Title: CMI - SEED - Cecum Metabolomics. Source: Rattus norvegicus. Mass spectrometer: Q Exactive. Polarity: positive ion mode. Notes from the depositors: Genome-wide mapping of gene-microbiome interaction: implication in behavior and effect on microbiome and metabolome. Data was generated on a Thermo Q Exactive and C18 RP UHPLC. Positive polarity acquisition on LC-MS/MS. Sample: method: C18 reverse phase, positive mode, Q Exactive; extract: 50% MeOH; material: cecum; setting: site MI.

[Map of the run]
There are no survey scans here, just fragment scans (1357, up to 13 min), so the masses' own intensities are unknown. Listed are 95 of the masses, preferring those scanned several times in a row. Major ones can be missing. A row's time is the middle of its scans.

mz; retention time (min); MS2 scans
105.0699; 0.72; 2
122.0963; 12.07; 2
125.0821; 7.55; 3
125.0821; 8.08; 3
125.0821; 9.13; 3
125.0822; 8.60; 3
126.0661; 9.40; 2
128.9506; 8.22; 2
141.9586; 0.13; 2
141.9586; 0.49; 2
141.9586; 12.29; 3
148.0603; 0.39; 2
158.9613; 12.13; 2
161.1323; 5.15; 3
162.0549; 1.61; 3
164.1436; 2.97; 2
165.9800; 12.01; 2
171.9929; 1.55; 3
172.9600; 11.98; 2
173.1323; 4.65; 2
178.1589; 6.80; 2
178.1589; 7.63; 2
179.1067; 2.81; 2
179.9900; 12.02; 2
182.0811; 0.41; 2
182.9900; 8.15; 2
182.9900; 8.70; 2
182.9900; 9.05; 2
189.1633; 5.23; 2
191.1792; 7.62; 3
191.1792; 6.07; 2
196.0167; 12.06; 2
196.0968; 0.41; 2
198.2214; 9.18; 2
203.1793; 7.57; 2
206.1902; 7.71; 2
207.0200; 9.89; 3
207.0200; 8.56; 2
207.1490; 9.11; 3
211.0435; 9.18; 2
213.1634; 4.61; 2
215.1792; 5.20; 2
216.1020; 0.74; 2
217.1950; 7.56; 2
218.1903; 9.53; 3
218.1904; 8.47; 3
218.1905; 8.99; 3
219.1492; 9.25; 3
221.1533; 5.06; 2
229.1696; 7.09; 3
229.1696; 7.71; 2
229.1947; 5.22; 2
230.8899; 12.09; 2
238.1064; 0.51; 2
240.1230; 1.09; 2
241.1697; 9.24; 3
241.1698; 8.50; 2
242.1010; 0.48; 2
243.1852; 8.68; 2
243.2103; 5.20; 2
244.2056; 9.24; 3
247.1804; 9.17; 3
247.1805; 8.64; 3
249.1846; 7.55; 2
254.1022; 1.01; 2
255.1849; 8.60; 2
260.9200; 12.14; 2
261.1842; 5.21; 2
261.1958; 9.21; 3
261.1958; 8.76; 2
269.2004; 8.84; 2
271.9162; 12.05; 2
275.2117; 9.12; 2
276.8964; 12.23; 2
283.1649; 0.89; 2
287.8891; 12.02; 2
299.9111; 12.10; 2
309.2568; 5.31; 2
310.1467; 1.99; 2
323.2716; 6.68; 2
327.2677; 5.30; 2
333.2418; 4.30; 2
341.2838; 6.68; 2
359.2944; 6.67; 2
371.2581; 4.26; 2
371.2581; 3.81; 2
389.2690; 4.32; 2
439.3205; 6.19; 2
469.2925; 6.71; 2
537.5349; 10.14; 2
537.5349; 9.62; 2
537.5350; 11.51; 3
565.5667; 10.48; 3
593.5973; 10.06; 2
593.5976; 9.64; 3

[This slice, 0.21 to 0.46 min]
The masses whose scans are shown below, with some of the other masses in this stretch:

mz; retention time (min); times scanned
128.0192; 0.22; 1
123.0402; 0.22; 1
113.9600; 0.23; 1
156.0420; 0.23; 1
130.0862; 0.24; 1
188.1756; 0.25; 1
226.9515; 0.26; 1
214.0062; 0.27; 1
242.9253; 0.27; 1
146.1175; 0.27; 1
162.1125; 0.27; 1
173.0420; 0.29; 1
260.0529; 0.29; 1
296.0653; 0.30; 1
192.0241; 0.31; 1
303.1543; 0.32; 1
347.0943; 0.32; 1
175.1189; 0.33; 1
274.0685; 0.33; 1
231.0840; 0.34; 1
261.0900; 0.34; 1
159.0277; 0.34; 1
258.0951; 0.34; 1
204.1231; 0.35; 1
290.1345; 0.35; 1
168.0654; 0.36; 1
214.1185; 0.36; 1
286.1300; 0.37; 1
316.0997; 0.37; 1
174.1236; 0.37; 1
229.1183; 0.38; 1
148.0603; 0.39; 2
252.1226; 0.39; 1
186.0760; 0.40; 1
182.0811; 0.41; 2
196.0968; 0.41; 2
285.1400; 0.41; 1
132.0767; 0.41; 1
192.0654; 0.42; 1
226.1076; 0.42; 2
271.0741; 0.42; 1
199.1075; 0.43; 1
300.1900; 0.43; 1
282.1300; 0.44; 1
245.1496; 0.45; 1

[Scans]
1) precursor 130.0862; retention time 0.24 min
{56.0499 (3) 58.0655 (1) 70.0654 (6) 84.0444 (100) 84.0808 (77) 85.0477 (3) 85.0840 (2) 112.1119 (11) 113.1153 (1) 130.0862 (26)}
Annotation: Composition C6H12NO2+; not identified further. Confidence 1.00. Likely class: Carboxylic acids and derivatives.
Peaks: 70.0654 = C4H8N+; 84.0444 = C4H6NO+; 84.0808 = C5H10N+; 130.0862 = C6H12NO2+ (precursor)

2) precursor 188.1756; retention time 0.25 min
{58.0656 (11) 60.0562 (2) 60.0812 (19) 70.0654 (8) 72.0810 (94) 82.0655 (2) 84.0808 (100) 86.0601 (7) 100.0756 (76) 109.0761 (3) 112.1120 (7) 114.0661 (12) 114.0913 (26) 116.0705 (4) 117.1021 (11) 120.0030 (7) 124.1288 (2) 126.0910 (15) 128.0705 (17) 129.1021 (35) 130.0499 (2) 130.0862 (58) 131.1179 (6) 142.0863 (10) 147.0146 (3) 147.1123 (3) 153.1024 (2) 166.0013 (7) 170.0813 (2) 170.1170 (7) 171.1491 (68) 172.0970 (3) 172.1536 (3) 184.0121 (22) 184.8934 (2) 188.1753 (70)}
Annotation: Level 2: N1-Acetylspermidine | C9H21N3O | [M+H]+ | C(CN)CCNCCCNC(C)=O.
Peaks: 58.0656 = C3H8N+; 60.0812 = C3H10N+; 70.0654 = C4H8N+; 72.0810 = C4H10N+ (*CCCCN); 82.0655 = C5H8N+; 84.0808 = C5H10N+; 100.0756 = C5H10NO+ (*CCCNC(C)=O); 112.1120 = C7H14N+; 114.0913 = C6H12NO+; 117.1021 = C5H13N2O+ (*NCCCNC(C)=O); 129.1021 = C6H13N2O+ (*CNCCCNC(C)=O); 131.1179 = C6H15N2O+ (*CNCCCNC(C)=O); 171.1491 = C9H19N2O+; 188.1753 = C9H22N3O+ (precursor)

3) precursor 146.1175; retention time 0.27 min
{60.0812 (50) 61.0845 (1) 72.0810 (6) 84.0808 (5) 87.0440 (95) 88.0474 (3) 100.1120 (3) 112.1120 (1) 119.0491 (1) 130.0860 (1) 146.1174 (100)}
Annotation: Composition C7H16NO2+; not identified further. Confidence 1.00.
Peaks: 60.0812 = C3H10N+; 72.0810 = C4H10N+; 84.0808 = C5H10N+; 87.0440 = C4H7O2+; 146.1174 = C7H16NO2+ (precursor)

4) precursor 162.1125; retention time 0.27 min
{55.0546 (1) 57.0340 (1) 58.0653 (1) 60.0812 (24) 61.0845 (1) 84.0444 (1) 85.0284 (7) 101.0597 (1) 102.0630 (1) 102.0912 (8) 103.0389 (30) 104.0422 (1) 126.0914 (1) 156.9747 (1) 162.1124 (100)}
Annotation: Composition C7H16NO3+; not identified further. Confidence 1.00.
Peaks: 60.0812 = C3H10N+; 85.0284 = C4H5O2+; 101.0597 = C5H9O2+; 102.0912 = C5H12NO+; 103.0389 = C4H7O3+; 162.1124 = C7H16NO3+ (precursor)

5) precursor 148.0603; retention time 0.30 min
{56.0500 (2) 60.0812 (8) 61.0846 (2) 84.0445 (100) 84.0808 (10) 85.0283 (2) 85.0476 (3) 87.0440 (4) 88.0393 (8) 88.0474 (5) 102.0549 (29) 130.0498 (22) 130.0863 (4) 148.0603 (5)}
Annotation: Putatively glutamic acid (C5H9NO4, [M+H]+): NC(CCC(=O)O)C(=O)O. Compound class: Organic acids and derivatives / Carboxylic acids and derivatives.
Peaks: 56.0500 = C3H6N+; 84.0445 = C4H6NO+; 85.0283 = C4H5O2+; 102.0549 = C4H8NO2+; 130.0498 = C5H8NO3+; 148.0603 = C5H10NO4+ (precursor)

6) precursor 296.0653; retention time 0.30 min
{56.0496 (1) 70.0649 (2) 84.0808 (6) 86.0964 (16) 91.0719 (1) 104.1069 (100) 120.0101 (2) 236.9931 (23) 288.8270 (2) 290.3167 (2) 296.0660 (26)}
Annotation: Glycero-3-phosphocholine, C[N+](C)(C)CCOP(=O)([O-])OCC(O)CO; C8H20NO6P, [M+K]+. No standard was run. Confidence 0.95. Likely class: Glycerophospholipids.
Peaks: 84.0808 = C5H10N+; 86.0964 = C5H12N+; 104.1069 = C5H14NO+ choline; 236.9931 = C5H11KO6P+ (*CCOP(=O)([O-])OCC(O)CO); 296.0660 = C8H20KNO6P+ (precursor)
Ranked candidates for C8H20NO6P [M+K]+: Glycero-3-phosphocholine, C[N+](C)(C)CCOP(=O)([O-])OCC(O)CO, p=95%; other, p=5%

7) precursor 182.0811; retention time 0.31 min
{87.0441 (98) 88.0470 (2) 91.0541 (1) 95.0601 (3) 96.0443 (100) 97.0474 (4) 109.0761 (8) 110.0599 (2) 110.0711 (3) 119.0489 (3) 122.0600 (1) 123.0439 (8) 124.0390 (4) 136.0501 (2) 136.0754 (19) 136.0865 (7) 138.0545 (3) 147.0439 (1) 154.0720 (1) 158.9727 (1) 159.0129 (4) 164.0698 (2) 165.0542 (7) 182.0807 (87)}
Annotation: Composition C9H12NO3+; not identified further. Confidence 1.00.
Peaks: 87.0441 = C4H7O2+; 96.0443 = C5H6NO+; 123.0439 = C7H7O2+; 136.0754 = C8H10NO+; 165.0542 = C9H9O3+; 182.0807 = C9H12NO3+ (precursor)
Ranked candidates for C9H11NO3 [M+H]+: 4-(4-oxo-1-pyridinyl)butanoic acid, O=C(O)CCCn1ccc(=O)cc1, p=6%; 4-(2-oxo-1-pyridinyl)butanoic acid, O=C(O)CCCn1ccccc1=O, p=4%; O=C([O-])CCC[n+]1cccc(O)c1 (in silico), p=4%; other, p=86%

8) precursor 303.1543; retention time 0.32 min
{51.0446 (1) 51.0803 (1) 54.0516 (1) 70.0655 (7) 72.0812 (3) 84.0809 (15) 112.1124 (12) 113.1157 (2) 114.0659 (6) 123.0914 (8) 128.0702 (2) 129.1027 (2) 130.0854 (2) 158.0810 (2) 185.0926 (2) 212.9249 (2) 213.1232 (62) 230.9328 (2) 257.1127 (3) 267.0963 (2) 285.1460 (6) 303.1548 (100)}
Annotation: Best ion formula, uncertain: C13H23N2O6+. This ion alone may not settle the call. Confidence 0.75.
Peaks: 70.0655 = C4H8N+; 72.0812 = C4H10N+; 84.0809 = C5H10N+; 112.1124 = C7H14N+; 123.0914 = C7H11N2+; 213.1232 = C10H17N2O3+; 257.1127 = C11H17N2O5+; 303.1548 = C13H23N2O6+ (precursor)

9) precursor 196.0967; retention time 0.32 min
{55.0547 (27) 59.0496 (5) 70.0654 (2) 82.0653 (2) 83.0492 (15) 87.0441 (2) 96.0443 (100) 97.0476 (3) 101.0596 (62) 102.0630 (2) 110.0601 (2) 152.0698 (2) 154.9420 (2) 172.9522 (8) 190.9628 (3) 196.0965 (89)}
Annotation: Composition C10H14NO3+; not identified further. Confidence 0.99.
Peaks: 55.0547 = C4H7+; 59.0496 = C3H7O+; 83.0492 = C5H7O+; 96.0443 = C5H6NO+; 101.0596 = C5H9O2+; 196.0965 = C10H14NO3+ (precursor)
Ranked candidates for C10H13NO3 [M+H]+: 5-(4-oxo-1-pyridinyl)pentanoic acid, O=C(O)CCCCn1ccc(=O)cc1, p=14%; O=C([O-])CCCC[n+]1cccc(O)c1 (in silico), p=3%; other, p=83%

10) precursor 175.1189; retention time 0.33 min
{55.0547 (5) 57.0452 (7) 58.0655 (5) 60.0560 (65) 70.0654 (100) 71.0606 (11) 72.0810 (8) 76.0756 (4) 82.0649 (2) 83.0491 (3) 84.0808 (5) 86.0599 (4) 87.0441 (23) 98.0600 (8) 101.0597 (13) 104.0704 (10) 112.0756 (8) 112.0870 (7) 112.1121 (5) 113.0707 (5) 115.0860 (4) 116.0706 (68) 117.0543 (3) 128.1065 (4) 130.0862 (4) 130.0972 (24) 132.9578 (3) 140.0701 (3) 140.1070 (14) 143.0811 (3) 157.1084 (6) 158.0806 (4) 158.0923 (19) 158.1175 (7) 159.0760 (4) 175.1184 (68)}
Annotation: Tentative: Arginine (C6H14N4O2, [M+H]+), N=C(N)NCCCC(N)C(=O)O, or a close isomer. Belongs to Organic acids and derivatives > Carboxylic acids and derivatives.
Peaks: 70.0654 = C4H8N+; 72.0810 = C4H10N+; 98.0600 = C5H8NO+; 112.0870 = C5H10N3+; 113.0707 = C5H9N2O+; 115.0860 = C5H11N2O+; 116.0706 = C5H10NO2+; 130.0972 = C5H12N3O+; 157.1084 = C6H13N4O+; 158.0923 = C6H12N3O2+; 175.1184 = C6H15N4O2+ (precursor)

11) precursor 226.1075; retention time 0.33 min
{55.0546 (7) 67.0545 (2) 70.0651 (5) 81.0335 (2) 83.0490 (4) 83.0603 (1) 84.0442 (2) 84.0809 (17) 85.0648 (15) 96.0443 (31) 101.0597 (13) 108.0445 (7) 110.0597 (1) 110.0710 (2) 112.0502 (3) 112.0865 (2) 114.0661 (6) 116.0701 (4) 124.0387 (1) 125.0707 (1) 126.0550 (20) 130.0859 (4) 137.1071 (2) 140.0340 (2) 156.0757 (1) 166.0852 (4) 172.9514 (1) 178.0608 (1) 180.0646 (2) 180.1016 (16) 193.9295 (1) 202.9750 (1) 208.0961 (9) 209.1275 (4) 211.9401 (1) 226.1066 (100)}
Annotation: Composition C11H16NO4+; not identified further. Confidence 0.96.
Peaks: 55.0546 = C4H7+; 67.0545 = C5H7+; 70.0651 = C4H8N+; 81.0335 = C5H5O+; 83.0490 = C5H7O+; 84.0442 = C4H6NO+; 84.0809 = C5H10N+; 85.0648 = C5H9O+; 96.0443 = C5H6NO+; 101.0597 = C5H9O2+; 108.0445 = C6H6NO+; 110.0597 = C6H8NO+; 116.0701 = C5H10NO2+; 124.0387 = C6H6NO2+; 126.0550 = C6H8NO2+; 130.0859 = C6H12NO2+; 140.0340 = C6H6NO3+; 166.0852 = C9H12NO2+; 180.0646 = C9H10NO3+; 180.1016 = C10H14NO2+; 208.0961 = C11H14NO3+; 226.1066 = C11H16NO4+ (precursor)

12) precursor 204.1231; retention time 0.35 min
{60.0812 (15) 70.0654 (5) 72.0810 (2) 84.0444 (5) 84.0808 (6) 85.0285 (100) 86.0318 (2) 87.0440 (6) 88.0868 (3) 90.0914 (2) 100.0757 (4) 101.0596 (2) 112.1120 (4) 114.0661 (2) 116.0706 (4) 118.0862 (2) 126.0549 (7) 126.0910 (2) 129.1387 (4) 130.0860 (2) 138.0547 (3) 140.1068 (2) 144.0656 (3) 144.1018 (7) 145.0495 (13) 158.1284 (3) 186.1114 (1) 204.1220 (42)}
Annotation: Composition C9H18NO4+; not identified further. Confidence 1.00.
Peaks: 60.0812 = C3H10N+; 70.0654 = C4H8N+; 84.0444 = C4H6NO+; 84.0808 = C5H10N+; 85.0285 = C4H5O2+; 87.0440 = C4H7O2+; 100.0757 = C5H10NO+; 112.1120 = C7H14N+; 126.0549 = C6H8NO2+; 144.1018 = C7H14NO2+; 145.0495 = C6H9O4+; 204.1220 = C9H18NO4+ (precursor)

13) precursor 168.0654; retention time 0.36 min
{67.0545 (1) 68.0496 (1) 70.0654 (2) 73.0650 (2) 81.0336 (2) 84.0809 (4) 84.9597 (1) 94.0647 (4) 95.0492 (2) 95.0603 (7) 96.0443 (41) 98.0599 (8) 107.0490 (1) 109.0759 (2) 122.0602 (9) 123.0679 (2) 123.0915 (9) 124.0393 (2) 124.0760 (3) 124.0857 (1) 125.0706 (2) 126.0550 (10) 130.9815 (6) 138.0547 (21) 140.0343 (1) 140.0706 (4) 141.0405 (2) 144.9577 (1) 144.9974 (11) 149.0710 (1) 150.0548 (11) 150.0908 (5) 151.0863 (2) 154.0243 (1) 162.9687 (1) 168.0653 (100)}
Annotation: Composition C8H10NO3+; not identified further. Confidence 1.00.
Peaks: 70.0654 = C4H8N+; 84.0809 = C5H10N+; 94.0647 = C6H8N+; 96.0443 = C5H6NO+; 98.0599 = C5H8NO+; 122.0602 = C7H8NO+; 124.0393 = C6H6NO2+; 124.0760 = C7H10NO+; 126.0550 = C6H8NO2+; 138.0547 = C7H8NO2+; 140.0706 = C7H10NO2+; 150.0548 = C8H8NO2+; 168.0653 = C8H10NO3+ (precursor)

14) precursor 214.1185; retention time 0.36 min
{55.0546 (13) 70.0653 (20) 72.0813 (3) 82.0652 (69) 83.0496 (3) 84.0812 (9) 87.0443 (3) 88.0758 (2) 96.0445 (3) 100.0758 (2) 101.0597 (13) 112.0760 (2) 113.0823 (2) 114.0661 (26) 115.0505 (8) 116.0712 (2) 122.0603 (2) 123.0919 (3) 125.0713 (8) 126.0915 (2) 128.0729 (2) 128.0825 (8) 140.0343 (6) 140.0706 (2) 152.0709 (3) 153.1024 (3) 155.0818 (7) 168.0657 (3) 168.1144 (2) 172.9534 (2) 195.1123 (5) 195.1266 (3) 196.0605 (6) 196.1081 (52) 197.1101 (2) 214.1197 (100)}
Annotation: Composition C9H16N3O3+; not identified further. Confidence 0.99.
Peaks: 55.0546 = C4H7+; 70.0653 = C4H8N+; 72.0813 = C4H10N+; 82.0652 = C5H8N+; 83.0496 = C5H7O+; 84.0812 = C5H10N+; 87.0443 = C4H7O2+; 96.0445 = C5H6NO+; 101.0597 = C5H9O2+; 114.0661 = C4H8N3O+; 115.0505 = C4H7N2O2+; 123.0919 = C7H11N2+; 125.0713 = C6H9N2O+; 128.0825 = C5H10N3O+; 140.0343 = C6H6NO3+; 152.0709 = C8H10NO2+; 155.0818 = C7H11N2O2+; 168.0657 = C8H10NO3+; 196.1081 = C9H14N3O2+; 214.1197 = C9H16N3O3+ (precursor)

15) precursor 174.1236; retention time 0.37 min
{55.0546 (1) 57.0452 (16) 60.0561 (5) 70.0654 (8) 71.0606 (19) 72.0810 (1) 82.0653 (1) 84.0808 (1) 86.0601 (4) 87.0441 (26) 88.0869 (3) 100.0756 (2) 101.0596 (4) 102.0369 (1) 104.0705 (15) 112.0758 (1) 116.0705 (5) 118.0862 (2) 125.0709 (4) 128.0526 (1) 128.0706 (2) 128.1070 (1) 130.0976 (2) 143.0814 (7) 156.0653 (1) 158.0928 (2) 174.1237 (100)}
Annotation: C7H16N3O2+; most likely C7H15N3O2 as [M+H]+. No structure assigned. Confidence 0.93.
Peaks: 57.0452 = C2H5N2+; 70.0654 = C4H8N+; 71.0606 = C3H7N2+; 72.0810 = C4H10N+; 84.0808 = C5H10N+; 86.0601 = C4H8NO+; 87.0441 = C4H7O2+; 88.0869 = C3H10N3+; 100.0756 = C5H10NO+; 101.0596 = C5H9O2+; 104.0705 = C4H10NO2+; 116.0705 = C5H10NO2+; 118.0862 = C5H12NO2+; 125.0709 = C6H9N2O+; 128.0706 = C6H10NO2+; 130.0976 = C5H12N3O+; 143.0814 = C6H11N2O2+; 158.0928 = C6H12N3O2+; 174.1237 = C7H16N3O2+ (precursor)
Ranked candidates for C7H15N3O2 [M+H]+: CN=C(NC)NCCCC(=O)O (in silico), p=21%; other, p=79%

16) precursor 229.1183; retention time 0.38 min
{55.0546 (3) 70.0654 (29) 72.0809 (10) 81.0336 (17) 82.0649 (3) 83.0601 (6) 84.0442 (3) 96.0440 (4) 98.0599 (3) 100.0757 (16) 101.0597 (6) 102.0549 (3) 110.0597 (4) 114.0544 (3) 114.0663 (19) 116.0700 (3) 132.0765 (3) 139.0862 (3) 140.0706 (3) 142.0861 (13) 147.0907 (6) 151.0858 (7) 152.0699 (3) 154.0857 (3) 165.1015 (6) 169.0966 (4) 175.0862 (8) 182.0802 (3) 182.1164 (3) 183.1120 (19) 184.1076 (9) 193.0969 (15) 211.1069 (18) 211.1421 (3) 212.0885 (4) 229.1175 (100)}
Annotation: Composition C10H17N2O4+; not identified further. Confidence 0.99.
Peaks: 55.0546 = C4H7+; 70.0654 = C4H8N+; 72.0809 = C4H10N+; 81.0336 = C5H5O+; 82.0649 = C5H8N+; 83.0601 = C4H7N2+; 84.0442 = C4H6NO+; 96.0440 = C5H6NO+; 98.0599 = C5H8NO+; 100.0757 = C5H10NO+; 101.0597 = C5H9O2+; 102.0549 = C4H8NO2+; 110.0597 = C6H8NO+; 114.0544 = C5H8NO2+; 139.0862 = C7H11N2O+; 140.0706 = C7H10NO2+; 142.0861 = C7H12NO2+; 147.0907 = C9H11N2+; 151.0858 = C8H11N2O+; 152.0699 = C8H10NO2+; 154.0857 = C8H12NO2+; 165.1015 = C9H13N2O+; 169.0966 = C8H13N2O2+; 175.0862 = C10H11N2O+; 182.0802 = C9H12NO3+; 183.1120 = C9H15N2O2+; 193.0969 = C10H13N2O2+; 211.1069 = C10H15N2O3+; 229.1175 = C10H17N2O4+ (precursor)

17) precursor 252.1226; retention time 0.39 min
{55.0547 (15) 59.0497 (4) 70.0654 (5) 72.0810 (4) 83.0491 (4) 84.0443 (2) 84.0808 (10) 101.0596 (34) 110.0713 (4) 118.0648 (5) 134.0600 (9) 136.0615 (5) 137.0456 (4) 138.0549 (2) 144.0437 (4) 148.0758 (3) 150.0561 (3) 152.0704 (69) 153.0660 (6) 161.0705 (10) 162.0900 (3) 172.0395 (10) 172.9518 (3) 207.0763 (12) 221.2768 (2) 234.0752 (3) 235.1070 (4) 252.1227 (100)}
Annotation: Composition C13H18NO4+; not identified further. Confidence 0.99.
Peaks: 55.0547 = C4H7+; 59.0497 = C3H7O+; 70.0654 = C4H8N+; 72.0810 = C4H10N+; 83.0491 = C5H7O+; 84.0808 = C5H10N+; 101.0596 = C5H9O2+; 118.0648 = C8H8N+; 134.0600 = C8H8NO+; 148.0758 = C9H10NO+; 152.0704 = C8H10NO2+; 172.0395 = C10H6NO2+; 252.1227 = C13H18NO4+ (precursor)

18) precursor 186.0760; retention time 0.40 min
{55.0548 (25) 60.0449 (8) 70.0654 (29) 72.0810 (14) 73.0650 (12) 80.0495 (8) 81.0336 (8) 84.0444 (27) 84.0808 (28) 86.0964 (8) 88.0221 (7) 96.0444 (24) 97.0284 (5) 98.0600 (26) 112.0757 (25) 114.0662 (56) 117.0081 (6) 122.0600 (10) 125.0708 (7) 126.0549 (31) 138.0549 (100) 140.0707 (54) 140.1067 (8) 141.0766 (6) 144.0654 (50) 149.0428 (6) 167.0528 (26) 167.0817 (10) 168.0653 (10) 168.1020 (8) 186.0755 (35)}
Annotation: Composition C8H12NO4+; not identified further. Confidence 1.00.
Peaks: 55.0548 = C4H7+; 60.0449 = C2H6NO+; 70.0654 = C4H8N+; 72.0810 = C4H10N+; 73.0650 = C4H9O+; 80.0495 = C5H6N+; 81.0336 = C5H5O+; 84.0444 = C4H6NO+; 84.0808 = C5H10N+; 86.0964 = C5H12N+; 96.0444 = C5H6NO+; 97.0284 = C5H5O2+; 98.0600 = C5H8NO+; 112.0757 = C6H10NO+; 122.0600 = C7H8NO+; 126.0549 = C6H8NO2+; 138.0549 = C7H8NO2+; 140.0707 = C7H10NO2+; 144.0654 = C6H10NO3+; 168.0653 = C8H10NO3+; 186.0755 = C8H12NO4+ (precursor)
Ranked candidates: N-acetylglucosamine, CC(=O)NC1C(O)OC(CO)C(O)C1O as [M+H-2H2O]+, p=28%; CC(=O)NC1=CC(O)C(CO)OC1O as [M+H-H2O]+, p=7%; CC(=O)NC1C2OCC(O2)C(O)C1O as [M+H-H2O]+, p=6%; N-Acetyl-D-Mannosamine, CC(=O)NC(C=O)C(O)C(O)C(O)CO as [M+H-2H2O]+, p=5%; CC(=O)NC1C(O)OC2COC1C2O as [M+H-H2O]+, p=3%; other, p=51%

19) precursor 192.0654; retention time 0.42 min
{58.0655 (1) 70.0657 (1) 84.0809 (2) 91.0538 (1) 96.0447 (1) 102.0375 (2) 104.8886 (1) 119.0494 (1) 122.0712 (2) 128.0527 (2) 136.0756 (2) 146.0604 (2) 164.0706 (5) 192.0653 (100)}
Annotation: Composition C10H10NO3+; not identified further. Confidence 0.97.
Peaks: 91.0538 = C7H7+; 96.0447 = C5H6NO+; 119.0494 = C8H7O+; 136.0756 = C8H10NO+; 146.0604 = C9H8NO+; 164.0706 = C9H10NO2+; 192.0653 = C10H10NO3+ (precursor)
Ranked candidates for C10H9NO3 [M+H]+: 5,6-dihydroxy-3-methyl-1H-quinolin-2-one, Cc1cc2c(O)c(O)ccc2[nH]c1=O, p=8%; 6-hydroxy-7,8-dihydroquinoline-2-carboxylic acid, O=C(O)c1ccc2c(n1)CCC(O)=C2, p=4%; other, p=88%

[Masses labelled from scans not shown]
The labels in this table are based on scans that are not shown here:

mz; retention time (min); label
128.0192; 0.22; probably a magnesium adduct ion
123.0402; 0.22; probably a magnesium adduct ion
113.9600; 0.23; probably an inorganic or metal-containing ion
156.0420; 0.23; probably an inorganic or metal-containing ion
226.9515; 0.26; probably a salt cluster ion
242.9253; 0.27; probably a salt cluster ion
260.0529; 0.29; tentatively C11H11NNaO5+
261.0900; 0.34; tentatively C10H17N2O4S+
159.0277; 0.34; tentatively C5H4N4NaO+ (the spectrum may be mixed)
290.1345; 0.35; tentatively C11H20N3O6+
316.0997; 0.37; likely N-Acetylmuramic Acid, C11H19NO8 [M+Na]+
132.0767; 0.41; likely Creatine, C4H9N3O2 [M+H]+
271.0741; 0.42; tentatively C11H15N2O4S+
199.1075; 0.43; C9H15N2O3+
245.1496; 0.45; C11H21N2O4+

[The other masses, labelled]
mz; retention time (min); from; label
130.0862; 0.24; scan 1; C6H12NO2+
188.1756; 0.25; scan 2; putatively N1-Acetylspermidine, C9H21N3O [M+H]+
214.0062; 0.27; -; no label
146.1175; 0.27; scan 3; C7H16NO2+
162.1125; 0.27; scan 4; C7H16NO3+
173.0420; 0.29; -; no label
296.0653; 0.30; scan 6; Glycero-3-phosphocholine, C8H20NO6P [M+K]+
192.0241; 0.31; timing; probably [M+2Na-H]+ of the molecule that gives 148.0603 (putatively glutamic acid)
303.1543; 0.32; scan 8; tentatively C13H23N2O6+
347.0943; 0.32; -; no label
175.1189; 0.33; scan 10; tentatively Arginine or an isomer, C6H14N4O2 [M+H]+
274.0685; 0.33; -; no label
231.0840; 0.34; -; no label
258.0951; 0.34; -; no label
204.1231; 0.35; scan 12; C9H18NO4+
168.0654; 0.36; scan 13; C8H10NO3+
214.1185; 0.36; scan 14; C9H16N3O3+
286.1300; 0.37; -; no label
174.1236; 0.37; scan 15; probably C7H15N3O2 [M+H]+
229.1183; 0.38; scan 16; C10H17N2O4+
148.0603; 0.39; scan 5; putatively glutamic acid, C5H9NO4 [M+H]+
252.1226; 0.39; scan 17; C13H18NO4+
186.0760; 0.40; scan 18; C8H12NO4+
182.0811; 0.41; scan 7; C9H12NO3+
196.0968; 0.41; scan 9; C10H14NO3+
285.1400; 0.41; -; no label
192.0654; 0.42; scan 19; C10H10NO3+
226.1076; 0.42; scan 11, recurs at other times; C11H16NO4+ (perhaps background, or a peak's tail)
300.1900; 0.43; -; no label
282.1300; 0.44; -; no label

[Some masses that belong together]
- At 0.39 min, 2 masses probably come from one molecule, putatively glutamic acid (C5H9NO4): 148.0603 [M+H]+ and 192.0241 [M+2Na-H]+.